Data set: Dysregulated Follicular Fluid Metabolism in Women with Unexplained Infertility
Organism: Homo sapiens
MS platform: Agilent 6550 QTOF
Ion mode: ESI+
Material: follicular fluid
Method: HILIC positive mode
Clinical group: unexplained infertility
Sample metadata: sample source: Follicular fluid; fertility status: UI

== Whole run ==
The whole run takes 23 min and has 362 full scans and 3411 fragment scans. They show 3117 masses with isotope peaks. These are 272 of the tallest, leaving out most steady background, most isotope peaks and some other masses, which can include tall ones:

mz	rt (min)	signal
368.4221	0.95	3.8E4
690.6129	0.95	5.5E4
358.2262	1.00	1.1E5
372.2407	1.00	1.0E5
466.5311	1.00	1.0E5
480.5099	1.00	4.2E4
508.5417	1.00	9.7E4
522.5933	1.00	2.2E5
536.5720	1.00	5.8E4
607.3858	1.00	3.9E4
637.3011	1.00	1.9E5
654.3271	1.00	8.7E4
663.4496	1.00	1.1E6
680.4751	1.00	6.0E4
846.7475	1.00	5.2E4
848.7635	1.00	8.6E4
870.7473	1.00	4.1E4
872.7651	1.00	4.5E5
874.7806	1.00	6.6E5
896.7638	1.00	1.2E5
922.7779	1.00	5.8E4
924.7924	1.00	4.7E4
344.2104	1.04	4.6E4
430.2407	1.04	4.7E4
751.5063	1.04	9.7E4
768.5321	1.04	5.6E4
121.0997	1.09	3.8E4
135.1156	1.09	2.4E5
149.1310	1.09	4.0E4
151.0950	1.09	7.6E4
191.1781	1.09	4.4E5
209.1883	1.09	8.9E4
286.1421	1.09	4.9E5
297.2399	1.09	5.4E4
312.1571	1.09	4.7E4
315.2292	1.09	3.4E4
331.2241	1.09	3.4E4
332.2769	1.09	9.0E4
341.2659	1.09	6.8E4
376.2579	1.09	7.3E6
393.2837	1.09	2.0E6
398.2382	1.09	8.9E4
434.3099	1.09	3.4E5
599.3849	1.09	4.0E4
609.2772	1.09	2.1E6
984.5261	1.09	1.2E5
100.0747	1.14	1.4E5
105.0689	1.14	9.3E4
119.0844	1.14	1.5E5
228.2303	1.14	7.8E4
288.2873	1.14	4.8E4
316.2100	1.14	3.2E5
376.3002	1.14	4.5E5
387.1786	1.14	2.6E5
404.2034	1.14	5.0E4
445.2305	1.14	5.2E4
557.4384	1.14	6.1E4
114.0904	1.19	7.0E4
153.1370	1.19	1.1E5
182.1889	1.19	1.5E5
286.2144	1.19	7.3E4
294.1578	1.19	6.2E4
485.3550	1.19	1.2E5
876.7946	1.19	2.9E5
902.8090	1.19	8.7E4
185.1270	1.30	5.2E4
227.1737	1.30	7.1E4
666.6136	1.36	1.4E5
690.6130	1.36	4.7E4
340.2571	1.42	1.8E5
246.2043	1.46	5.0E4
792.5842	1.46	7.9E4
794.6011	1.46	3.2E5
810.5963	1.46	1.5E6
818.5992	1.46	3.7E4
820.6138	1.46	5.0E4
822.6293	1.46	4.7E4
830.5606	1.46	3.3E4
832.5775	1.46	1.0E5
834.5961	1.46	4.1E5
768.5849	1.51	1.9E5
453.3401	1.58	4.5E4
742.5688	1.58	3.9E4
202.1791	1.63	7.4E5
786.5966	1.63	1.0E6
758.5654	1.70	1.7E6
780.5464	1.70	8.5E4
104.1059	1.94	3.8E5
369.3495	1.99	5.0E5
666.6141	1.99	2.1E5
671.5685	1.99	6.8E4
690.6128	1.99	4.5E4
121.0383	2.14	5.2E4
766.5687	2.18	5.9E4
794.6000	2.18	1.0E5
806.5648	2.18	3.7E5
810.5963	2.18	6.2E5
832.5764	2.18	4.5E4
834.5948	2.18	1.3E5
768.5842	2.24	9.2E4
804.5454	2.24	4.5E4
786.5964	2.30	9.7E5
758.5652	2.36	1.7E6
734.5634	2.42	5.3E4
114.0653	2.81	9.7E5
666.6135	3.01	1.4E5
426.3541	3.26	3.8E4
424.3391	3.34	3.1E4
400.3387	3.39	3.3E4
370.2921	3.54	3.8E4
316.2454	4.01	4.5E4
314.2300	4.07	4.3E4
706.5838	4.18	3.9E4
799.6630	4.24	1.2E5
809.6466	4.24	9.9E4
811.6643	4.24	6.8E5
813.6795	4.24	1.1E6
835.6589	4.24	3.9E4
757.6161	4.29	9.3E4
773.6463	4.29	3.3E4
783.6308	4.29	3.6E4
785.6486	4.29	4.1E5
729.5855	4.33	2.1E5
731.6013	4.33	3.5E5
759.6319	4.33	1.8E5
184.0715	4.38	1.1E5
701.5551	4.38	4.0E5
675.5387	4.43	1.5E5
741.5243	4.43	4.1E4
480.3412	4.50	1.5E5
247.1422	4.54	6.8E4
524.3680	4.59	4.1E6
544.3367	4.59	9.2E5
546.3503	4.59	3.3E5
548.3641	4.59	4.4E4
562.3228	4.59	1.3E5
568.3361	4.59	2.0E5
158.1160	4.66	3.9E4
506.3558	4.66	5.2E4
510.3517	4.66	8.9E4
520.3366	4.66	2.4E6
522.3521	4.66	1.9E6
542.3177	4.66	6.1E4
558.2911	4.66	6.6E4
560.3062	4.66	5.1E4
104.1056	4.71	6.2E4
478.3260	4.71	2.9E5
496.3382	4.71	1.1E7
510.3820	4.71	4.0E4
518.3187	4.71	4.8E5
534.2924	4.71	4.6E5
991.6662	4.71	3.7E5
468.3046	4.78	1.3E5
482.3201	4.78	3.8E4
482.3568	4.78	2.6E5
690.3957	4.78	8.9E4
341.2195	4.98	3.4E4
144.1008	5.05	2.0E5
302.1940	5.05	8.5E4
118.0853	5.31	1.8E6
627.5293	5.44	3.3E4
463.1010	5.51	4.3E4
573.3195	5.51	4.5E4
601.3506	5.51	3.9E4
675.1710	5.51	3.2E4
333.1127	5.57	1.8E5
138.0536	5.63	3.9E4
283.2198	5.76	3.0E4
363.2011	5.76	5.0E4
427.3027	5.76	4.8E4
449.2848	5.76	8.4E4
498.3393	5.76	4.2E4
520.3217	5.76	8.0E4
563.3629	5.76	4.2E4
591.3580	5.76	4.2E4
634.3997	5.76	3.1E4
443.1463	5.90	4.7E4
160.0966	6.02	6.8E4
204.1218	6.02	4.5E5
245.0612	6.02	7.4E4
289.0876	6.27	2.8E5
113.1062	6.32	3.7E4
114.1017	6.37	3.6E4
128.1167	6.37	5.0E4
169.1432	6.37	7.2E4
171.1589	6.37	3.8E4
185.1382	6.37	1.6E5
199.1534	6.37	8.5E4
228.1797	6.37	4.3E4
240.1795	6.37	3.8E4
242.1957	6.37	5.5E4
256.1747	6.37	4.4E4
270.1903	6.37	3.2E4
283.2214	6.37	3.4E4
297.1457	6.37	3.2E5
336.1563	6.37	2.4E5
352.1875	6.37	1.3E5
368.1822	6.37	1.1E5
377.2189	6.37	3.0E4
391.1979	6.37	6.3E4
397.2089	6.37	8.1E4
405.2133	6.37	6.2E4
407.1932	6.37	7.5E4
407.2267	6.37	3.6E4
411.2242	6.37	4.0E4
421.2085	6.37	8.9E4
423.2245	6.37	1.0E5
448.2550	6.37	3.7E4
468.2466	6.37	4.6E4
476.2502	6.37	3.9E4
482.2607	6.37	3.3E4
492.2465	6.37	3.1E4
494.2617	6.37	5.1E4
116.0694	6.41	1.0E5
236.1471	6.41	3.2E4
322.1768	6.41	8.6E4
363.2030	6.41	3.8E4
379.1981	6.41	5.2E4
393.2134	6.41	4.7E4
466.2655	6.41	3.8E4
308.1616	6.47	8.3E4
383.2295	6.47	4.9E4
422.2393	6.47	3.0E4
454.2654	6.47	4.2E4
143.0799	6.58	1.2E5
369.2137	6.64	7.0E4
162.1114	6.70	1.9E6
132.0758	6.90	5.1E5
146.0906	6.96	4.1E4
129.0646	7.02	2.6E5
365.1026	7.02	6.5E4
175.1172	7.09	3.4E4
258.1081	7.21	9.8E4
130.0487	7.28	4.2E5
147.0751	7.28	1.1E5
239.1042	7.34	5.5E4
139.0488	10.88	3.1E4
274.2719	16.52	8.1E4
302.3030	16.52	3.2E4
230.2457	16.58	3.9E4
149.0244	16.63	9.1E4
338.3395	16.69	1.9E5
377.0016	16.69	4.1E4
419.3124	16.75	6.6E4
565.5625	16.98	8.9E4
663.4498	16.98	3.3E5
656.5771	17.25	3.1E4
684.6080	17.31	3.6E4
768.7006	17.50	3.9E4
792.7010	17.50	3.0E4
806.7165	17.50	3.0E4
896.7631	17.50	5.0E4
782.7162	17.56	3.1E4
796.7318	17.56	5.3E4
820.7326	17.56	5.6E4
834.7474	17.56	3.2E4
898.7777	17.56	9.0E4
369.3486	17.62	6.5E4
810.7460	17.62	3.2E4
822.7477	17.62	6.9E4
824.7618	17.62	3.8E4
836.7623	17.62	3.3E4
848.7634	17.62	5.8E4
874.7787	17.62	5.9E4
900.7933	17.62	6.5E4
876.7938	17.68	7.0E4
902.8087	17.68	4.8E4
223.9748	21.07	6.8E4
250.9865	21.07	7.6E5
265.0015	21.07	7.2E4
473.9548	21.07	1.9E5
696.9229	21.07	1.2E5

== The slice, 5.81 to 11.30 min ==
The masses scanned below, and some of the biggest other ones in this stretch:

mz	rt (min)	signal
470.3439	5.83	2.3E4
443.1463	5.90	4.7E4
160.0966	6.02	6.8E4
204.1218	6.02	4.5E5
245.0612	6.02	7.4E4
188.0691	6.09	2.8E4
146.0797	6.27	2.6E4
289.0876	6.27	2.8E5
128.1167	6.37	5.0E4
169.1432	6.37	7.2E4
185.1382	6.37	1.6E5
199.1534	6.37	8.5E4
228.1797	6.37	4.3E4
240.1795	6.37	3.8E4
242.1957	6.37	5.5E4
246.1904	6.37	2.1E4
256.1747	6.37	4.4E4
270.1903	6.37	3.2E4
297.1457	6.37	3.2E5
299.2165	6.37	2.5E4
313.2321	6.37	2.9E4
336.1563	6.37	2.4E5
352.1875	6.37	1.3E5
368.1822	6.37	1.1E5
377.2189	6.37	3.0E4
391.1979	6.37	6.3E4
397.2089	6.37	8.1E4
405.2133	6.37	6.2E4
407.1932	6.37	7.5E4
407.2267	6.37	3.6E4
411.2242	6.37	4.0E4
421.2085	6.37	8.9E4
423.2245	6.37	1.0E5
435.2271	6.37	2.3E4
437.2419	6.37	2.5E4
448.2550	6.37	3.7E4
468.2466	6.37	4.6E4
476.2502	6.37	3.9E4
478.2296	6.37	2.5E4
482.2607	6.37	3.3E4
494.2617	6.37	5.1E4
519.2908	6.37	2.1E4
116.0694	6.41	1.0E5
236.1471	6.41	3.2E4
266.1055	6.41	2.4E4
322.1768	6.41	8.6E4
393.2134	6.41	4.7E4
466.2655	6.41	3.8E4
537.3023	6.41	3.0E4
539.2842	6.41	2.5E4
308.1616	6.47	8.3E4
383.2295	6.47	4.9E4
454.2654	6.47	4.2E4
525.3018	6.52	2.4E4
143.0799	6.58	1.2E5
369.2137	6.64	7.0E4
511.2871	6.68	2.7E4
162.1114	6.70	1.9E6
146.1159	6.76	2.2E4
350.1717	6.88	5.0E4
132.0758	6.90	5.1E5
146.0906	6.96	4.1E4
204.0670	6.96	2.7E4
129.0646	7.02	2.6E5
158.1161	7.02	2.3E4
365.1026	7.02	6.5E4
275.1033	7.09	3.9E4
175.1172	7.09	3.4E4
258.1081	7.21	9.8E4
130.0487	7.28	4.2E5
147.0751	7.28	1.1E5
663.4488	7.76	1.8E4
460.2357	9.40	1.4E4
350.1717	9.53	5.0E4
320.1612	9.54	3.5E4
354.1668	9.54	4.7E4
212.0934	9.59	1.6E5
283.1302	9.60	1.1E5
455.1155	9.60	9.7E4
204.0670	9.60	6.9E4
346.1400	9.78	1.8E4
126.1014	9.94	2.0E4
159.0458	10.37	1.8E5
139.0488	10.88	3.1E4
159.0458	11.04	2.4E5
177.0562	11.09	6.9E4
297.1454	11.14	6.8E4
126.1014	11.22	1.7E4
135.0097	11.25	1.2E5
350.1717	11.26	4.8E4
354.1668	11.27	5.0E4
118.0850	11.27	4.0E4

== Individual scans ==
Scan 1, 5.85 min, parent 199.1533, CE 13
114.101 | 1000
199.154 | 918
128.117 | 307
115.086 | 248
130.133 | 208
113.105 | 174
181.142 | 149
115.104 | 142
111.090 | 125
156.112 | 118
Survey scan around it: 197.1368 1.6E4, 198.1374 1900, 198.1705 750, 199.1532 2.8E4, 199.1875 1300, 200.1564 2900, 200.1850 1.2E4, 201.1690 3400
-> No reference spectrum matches. Ranked ion formulas (unconfirmed): C9H19N4O+, score 0.45. Mass differences fit H2O to 181.142. Fragments with one fitting formula: 130.133 C6H16N3+, 128.117 C6H14N3+, 114.101 C5H12N3+.

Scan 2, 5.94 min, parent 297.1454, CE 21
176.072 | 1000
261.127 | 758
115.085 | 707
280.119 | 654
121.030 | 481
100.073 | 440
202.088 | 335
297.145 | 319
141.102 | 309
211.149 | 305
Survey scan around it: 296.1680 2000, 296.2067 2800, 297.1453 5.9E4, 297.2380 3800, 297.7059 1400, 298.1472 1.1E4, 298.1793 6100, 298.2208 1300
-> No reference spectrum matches. Formula: undetermined. Mass differences fit NH3 to 280.119. Fragments with one fitting formula: 115.085 C5H11N2O+.

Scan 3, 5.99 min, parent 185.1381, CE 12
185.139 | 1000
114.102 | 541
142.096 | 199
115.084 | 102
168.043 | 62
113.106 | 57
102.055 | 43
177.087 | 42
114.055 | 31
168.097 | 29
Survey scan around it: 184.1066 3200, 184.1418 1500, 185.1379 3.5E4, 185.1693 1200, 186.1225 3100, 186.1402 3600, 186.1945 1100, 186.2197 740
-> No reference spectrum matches. Ranked ion formulas (unconfirmed): C8H17N4O+, score 0.12. Fragments with one fitting formula: 142.096 C6H12N3O+, 114.102 C5H12N3+, 113.106 C6H13N2+.

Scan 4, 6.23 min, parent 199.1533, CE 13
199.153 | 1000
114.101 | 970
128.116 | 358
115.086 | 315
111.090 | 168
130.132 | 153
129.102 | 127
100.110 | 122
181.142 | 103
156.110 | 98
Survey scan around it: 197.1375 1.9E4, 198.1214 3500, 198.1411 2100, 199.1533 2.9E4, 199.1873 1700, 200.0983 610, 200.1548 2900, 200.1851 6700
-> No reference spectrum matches. Formula: undetermined. Mass differences fit H2O to 181.142. Fragments with one fitting formula: 115.086 C5H11N2O+, 114.101 C5H12N3+, 111.090 C6H11N2+.

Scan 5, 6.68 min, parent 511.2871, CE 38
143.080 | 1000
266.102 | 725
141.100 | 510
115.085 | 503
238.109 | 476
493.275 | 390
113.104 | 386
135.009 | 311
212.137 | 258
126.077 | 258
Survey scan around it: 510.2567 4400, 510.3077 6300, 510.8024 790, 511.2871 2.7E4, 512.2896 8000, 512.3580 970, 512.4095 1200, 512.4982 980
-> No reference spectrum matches. Formula: undetermined. Mass differences fit H2O to 493.275. Fragments with one fitting formula: 143.080 C6H11N2O2+, 141.100 C7H13N2O+, 115.085 C5H11N2O+.

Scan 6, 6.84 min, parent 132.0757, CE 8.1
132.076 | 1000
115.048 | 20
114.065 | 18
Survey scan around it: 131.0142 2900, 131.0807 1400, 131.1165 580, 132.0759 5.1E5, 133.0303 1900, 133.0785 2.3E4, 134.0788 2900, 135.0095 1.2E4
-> C4H10N3O2+; most likely C4H9N3O2 as [M+H]+. No structure assigned. Confidence 0.97.
Ranked candidates:
2,5-Diketopiperazine, OC1=NCC(O)=NC1 as [M+NH4]+, p=7%
Dioxy-creatinine, CN1CC(O)=NC1=O as [M+NH4]+, p=4%
3-Guanidinopropionic acid, NC(N)=NCCC(=O)O as [M+H]+, p=3%
none of these, p=86%

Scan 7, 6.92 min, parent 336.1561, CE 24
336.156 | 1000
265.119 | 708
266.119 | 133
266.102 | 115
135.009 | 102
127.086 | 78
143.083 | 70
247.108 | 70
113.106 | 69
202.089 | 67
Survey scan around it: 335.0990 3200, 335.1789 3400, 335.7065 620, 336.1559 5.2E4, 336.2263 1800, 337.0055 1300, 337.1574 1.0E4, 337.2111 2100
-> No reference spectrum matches. Ranked ion formulas (unconfirmed): C15H23N5O2P+, score 0.13. Fragments with one fitting formula: 113.106 C6H13N2+.

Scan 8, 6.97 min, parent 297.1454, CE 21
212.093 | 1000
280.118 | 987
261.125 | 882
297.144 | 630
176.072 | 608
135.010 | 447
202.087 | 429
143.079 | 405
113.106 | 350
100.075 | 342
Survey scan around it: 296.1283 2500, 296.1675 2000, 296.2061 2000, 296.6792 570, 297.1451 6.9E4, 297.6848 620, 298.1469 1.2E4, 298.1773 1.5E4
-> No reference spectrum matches. Ranked ion formulas (unconfirmed): C11H25N2O5S+, score 0.50. Top candidate: [M+H]+ of C11H24N2O5S. Mass differences fit NH3 to 280.118, 2 H2O to 261.125. Fragments with one fitting formula: 113.106 C6H13N2+, 100.075 C5H10NO+.

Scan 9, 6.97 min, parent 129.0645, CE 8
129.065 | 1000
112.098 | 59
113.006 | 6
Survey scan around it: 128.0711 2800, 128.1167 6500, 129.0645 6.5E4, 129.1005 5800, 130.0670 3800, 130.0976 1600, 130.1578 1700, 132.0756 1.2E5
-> Ion formula probably C5H9N2O2+. A better scan would help confirm this.

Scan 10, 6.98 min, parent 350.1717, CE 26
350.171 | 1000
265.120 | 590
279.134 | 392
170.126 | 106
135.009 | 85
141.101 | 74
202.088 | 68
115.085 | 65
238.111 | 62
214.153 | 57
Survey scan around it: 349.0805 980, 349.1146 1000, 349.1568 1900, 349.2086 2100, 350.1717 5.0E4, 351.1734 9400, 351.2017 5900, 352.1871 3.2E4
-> Probably not a sample metabolite as such: iron adduct ion, FeC15H34O5+. Confidence 0.57.

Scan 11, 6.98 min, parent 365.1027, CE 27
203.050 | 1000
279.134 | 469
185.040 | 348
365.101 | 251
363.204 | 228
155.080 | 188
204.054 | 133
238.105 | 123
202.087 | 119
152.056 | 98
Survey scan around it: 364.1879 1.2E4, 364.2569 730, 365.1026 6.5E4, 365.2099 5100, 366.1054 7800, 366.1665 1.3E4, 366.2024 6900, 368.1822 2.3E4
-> Ion formula probably C12H22NaO11+. Confidence 0.90.

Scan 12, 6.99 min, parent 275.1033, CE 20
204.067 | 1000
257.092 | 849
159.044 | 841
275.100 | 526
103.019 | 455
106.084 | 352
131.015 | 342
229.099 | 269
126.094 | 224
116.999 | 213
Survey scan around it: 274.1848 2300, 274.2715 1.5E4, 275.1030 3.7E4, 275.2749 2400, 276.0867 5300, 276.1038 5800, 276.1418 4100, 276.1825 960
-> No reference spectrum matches. Formula: undetermined. Mass differences fit H2O to 257.092.

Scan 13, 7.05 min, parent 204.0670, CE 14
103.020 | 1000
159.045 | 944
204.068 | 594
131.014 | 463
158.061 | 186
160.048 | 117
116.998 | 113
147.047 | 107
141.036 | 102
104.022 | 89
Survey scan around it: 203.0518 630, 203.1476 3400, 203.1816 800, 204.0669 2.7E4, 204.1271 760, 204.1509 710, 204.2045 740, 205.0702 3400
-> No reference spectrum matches. Formula: undetermined. Mass differences fit CH3NO to 159.045, CH2O2 to 158.061.

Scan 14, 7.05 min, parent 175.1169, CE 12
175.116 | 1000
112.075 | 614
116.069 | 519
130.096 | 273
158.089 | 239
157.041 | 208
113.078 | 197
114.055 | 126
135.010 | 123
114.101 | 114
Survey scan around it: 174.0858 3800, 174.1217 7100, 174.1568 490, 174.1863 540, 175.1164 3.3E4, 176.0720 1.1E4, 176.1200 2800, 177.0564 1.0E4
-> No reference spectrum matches. Formula: undetermined. Mass differences fit NH3 to 158.089, CH3NO to 130.096. Fragments with one fitting formula: 130.096 C5H12N3O+, 116.069 C5H10NO2+, 114.101 C5H12N3+.

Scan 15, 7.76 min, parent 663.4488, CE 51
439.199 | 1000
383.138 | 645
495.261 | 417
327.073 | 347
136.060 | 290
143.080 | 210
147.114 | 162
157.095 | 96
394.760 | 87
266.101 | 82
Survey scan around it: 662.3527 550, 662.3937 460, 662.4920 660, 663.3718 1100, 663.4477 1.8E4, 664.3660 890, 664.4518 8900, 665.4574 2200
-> Composition C42H64O4P+; not identified further.

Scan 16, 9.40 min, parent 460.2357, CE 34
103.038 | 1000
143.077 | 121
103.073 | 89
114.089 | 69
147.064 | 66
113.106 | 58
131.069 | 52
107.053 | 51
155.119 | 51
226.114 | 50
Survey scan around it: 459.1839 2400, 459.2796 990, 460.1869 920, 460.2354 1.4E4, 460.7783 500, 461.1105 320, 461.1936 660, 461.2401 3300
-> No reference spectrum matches. Formula: undetermined. Fragments with one fitting formula: 147.064 C6H11O4+, 131.069 C6H11O3+, 113.106 C6H13N2+, 103.038 C4H7O3+.

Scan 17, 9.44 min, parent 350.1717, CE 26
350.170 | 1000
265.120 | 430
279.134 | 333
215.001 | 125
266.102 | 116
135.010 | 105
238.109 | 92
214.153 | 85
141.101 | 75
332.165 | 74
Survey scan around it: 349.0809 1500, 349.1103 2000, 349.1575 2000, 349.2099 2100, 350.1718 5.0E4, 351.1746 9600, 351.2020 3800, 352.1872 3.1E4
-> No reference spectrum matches. Formula: undetermined. Fragments with one fitting formula: 141.101 C7H13N2O+.

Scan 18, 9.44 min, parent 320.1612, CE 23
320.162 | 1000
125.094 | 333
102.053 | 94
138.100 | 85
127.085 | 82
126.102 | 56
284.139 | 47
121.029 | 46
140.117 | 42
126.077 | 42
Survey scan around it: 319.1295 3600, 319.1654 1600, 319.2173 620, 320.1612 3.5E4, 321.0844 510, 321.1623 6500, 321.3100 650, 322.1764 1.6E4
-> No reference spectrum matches. Formula: undetermined. Mass differences fit 2 H2O to 284.139. Fragments with one fitting formula: 140.117 C7H14N3+, 126.102 C6H12N3+, 102.053 C4H8NO2+.

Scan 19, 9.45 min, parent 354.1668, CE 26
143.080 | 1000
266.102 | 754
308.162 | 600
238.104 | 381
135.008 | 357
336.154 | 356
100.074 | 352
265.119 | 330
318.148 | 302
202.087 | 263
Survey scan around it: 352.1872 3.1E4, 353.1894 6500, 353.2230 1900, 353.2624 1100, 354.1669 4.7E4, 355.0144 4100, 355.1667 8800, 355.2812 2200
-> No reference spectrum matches. Formula: undetermined. Mass differences fit H2O to 336.154. Fragments with one fitting formula: 143.080 C6H11N2O2+, 100.074 C5H10NO+.

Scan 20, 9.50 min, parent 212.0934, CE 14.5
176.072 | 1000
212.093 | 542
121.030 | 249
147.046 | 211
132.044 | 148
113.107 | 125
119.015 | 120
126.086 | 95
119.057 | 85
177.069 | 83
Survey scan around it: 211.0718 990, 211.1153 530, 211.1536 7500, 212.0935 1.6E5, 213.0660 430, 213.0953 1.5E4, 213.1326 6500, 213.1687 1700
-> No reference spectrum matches. Ranked ion formulas (unconfirmed): C7H18NO4S+, score 0.13. Mass differences fit 2 H2O to 176.072, C3H9NO2 to 121.030.

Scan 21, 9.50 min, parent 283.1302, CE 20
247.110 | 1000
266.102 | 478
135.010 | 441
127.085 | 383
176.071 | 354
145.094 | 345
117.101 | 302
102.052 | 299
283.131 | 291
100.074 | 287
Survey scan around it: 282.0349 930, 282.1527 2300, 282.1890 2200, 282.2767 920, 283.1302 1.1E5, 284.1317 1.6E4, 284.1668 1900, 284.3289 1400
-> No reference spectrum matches. Formula: undetermined. Mass differences fit NH3 to 266.102. Fragments with one fitting formula: 127.085 C6H11N2O+, 117.101 C5H13N2O+.

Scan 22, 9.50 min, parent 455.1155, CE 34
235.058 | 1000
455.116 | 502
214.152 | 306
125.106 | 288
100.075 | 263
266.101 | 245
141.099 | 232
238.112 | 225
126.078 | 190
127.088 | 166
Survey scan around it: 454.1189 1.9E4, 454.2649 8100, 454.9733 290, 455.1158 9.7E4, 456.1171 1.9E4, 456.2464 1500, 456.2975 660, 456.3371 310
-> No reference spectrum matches. Formula: undetermined. Fragments with one fitting formula: 125.106 C7H13N2+, 100.075 C5H10NO+.

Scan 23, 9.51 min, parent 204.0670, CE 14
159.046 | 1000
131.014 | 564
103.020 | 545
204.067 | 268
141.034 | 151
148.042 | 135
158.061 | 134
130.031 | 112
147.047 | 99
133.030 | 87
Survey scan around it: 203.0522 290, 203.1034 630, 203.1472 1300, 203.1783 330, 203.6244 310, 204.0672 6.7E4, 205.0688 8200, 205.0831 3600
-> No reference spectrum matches. Formula: undetermined. Mass differences fit CH3NO to 159.046, CH2O2 to 158.061.

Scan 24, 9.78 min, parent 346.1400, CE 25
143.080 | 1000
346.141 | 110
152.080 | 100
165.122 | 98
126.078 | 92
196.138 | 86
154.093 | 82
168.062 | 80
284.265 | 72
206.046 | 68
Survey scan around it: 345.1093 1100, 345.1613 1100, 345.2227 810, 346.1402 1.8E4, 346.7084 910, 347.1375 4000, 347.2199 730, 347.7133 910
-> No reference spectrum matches. Formula: undetermined. Fragments with one fitting formula: 152.080 C7H10N3O+, 143.080 C6H11N2O2+.

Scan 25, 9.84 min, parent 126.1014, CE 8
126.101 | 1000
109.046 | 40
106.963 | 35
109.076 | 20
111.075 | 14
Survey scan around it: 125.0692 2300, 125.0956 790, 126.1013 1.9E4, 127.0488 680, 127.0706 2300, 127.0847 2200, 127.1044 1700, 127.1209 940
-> Ion formula probably C6H12N3+.

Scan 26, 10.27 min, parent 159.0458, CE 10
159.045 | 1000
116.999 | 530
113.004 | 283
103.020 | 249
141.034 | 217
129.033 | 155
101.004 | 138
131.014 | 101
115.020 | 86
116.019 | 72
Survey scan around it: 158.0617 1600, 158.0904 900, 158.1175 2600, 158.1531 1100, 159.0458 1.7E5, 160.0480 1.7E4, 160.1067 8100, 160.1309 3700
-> Composition C7H11O2S+; not identified further. May be an in-source fragment. Confidence 0.92.

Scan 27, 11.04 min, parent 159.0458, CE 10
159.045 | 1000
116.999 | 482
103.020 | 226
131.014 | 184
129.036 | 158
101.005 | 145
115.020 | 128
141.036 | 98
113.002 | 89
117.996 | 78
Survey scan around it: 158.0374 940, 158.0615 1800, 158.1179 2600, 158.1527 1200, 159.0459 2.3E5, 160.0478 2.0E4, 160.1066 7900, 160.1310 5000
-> Composition C7H11O2S+; not identified further. May be an in-source fragment. Confidence 0.92.

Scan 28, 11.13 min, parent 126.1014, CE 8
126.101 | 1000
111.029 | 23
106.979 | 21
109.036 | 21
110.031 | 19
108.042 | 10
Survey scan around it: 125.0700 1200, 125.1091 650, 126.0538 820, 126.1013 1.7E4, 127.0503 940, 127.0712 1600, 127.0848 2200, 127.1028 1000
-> Composition C6H12N3+; not identified further. A better scan would help confirm this.

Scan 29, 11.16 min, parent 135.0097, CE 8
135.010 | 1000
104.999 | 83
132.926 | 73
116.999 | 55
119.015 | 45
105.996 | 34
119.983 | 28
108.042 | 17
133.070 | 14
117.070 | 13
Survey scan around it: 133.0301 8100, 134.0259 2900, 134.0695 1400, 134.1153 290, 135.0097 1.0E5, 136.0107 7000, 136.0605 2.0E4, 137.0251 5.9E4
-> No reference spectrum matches. Formula: undetermined. Mass differences fit H2O to 116.999, CH2O to 104.999.

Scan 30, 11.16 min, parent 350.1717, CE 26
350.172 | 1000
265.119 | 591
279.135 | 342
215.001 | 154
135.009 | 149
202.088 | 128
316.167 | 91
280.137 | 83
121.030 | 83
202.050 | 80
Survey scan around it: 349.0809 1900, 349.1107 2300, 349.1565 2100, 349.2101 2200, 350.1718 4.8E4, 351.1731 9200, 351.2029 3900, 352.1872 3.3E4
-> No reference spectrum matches. Formula: undetermined.

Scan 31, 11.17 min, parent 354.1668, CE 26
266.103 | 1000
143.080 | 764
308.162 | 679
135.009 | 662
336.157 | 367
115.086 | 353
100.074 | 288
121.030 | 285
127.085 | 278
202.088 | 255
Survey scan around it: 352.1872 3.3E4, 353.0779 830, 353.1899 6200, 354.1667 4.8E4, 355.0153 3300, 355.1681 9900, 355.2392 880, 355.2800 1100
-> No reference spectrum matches. Formula: undetermined. Fragments with one fitting formula: 143.080 C6H11N2O2+, 127.085 C6H11N2O+, 115.086 C5H11N2O+, 100.074 C5H10NO+.

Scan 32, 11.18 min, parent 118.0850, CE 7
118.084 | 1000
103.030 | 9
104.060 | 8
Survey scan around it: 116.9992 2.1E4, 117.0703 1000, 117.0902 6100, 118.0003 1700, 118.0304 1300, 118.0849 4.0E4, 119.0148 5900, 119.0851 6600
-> Composition C5H12NO2+; not identified further. A better scan would help confirm this.

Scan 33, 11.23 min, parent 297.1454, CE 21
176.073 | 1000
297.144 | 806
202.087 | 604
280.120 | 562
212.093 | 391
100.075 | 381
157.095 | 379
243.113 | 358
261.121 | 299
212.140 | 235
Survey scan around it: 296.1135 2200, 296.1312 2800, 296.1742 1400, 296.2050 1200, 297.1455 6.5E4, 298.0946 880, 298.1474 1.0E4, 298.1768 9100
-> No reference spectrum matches. Formula: undetermined. Mass differences fit 3 H2O to 243.113. Fragments with one fitting formula: 100.075 C5H10NO+.

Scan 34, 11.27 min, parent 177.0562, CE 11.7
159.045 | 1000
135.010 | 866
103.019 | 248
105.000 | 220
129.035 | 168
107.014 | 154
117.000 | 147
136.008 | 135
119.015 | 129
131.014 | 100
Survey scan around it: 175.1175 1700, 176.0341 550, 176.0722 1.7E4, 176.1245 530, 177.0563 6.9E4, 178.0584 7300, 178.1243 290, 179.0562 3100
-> Probably not a sample metabolite as such: aluminium adduct ion, AlC5H12NO4+. Confidence 0.73.

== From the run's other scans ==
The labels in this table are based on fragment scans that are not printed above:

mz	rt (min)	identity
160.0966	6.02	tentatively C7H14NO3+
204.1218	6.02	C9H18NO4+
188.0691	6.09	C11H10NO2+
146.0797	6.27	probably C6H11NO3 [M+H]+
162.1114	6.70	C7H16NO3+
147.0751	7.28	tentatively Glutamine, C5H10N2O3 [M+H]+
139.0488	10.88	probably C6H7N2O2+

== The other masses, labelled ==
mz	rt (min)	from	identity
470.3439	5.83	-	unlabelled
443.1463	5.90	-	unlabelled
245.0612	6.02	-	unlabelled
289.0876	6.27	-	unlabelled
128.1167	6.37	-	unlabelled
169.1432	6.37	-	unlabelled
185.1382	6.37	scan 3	unlabelled
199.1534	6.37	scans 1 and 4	unlabelled
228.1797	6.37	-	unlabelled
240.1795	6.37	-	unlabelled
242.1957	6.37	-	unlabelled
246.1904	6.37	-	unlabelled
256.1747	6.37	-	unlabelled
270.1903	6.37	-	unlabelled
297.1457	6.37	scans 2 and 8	unlabelled
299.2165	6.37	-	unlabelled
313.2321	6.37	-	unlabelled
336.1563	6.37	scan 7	unlabelled
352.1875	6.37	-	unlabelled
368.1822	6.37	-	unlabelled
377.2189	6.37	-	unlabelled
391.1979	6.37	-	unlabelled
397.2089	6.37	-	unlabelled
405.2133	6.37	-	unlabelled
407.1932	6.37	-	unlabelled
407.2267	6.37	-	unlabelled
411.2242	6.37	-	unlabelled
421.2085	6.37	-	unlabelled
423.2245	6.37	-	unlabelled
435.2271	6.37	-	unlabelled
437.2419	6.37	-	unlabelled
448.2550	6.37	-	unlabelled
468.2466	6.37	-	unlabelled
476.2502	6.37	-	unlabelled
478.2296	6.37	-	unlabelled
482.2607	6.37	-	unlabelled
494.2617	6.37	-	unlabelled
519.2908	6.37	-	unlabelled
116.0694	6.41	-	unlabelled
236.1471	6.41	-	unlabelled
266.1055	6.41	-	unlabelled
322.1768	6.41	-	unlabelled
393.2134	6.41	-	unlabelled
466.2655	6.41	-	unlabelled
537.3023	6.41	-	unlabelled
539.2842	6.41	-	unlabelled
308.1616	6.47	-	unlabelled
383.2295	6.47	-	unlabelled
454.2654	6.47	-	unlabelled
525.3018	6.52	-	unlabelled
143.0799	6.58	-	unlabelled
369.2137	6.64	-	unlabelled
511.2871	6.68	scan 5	unlabelled
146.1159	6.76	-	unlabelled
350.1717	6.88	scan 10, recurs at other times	probably an iron adduct ion (perhaps background, or a peak's tail)
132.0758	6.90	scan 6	probably C4H9N3O2 [M+H]+
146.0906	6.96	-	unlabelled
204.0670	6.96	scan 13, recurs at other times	unlabelled (perhaps background, or a peak's tail)
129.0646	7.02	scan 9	tentatively C5H9N2O2+
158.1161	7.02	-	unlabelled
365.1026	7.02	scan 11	tentatively C12H22NaO11+
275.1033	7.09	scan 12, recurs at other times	unlabelled (perhaps background, or a peak's tail)
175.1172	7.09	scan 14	unlabelled
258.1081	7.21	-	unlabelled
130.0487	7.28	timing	probably [M+H-NH3]+ of the molecule that gives 147.0751 (tentatively Glutamine)
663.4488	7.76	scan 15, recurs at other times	probably C42H64O4P+ (perhaps background, or a peak's tail)
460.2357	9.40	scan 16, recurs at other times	unlabelled (perhaps background, or a peak's tail)
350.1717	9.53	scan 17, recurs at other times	unlabelled (perhaps background, or a peak's tail)
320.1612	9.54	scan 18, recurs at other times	unlabelled (perhaps background, or a peak's tail)
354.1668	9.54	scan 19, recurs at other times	unlabelled (perhaps background, or a peak's tail)
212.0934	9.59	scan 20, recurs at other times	unlabelled (perhaps background, or a peak's tail)
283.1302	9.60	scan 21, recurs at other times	unlabelled (perhaps background, or a peak's tail)
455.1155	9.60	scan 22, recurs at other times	unlabelled (perhaps background, or a peak's tail)
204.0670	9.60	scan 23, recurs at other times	unlabelled (perhaps background, or a peak's tail)
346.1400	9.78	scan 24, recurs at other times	unlabelled (perhaps background, or a peak's tail)
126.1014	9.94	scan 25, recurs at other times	tentatively C6H12N3+ (perhaps background, or a peak's tail)
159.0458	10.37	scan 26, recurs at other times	probably C7H11O2S+ (perhaps background, or a peak's tail)
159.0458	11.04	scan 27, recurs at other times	probably C7H11O2S+ (perhaps background, or a peak's tail)
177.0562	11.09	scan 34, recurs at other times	probably an aluminium adduct ion (perhaps background, or a peak's tail)
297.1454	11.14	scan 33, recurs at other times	unlabelled (perhaps background, or a peak's tail)
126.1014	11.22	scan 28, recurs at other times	probably C6H12N3+ (perhaps background, or a peak's tail)
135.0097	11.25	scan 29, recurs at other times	unlabelled (perhaps background, or a peak's tail)
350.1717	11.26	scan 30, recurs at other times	unlabelled (perhaps background, or a peak's tail)
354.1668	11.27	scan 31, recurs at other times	unlabelled (perhaps background, or a peak's tail)
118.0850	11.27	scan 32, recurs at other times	probably C5H12NO2+ (perhaps background, or a peak's tail)

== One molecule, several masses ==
- At 7.28 min, 2 masses probably come from one molecule, tentatively Glutamine (C5H10N2O3): 147.0751 [M+H]+ and 130.0487 [M+H-NH3]+.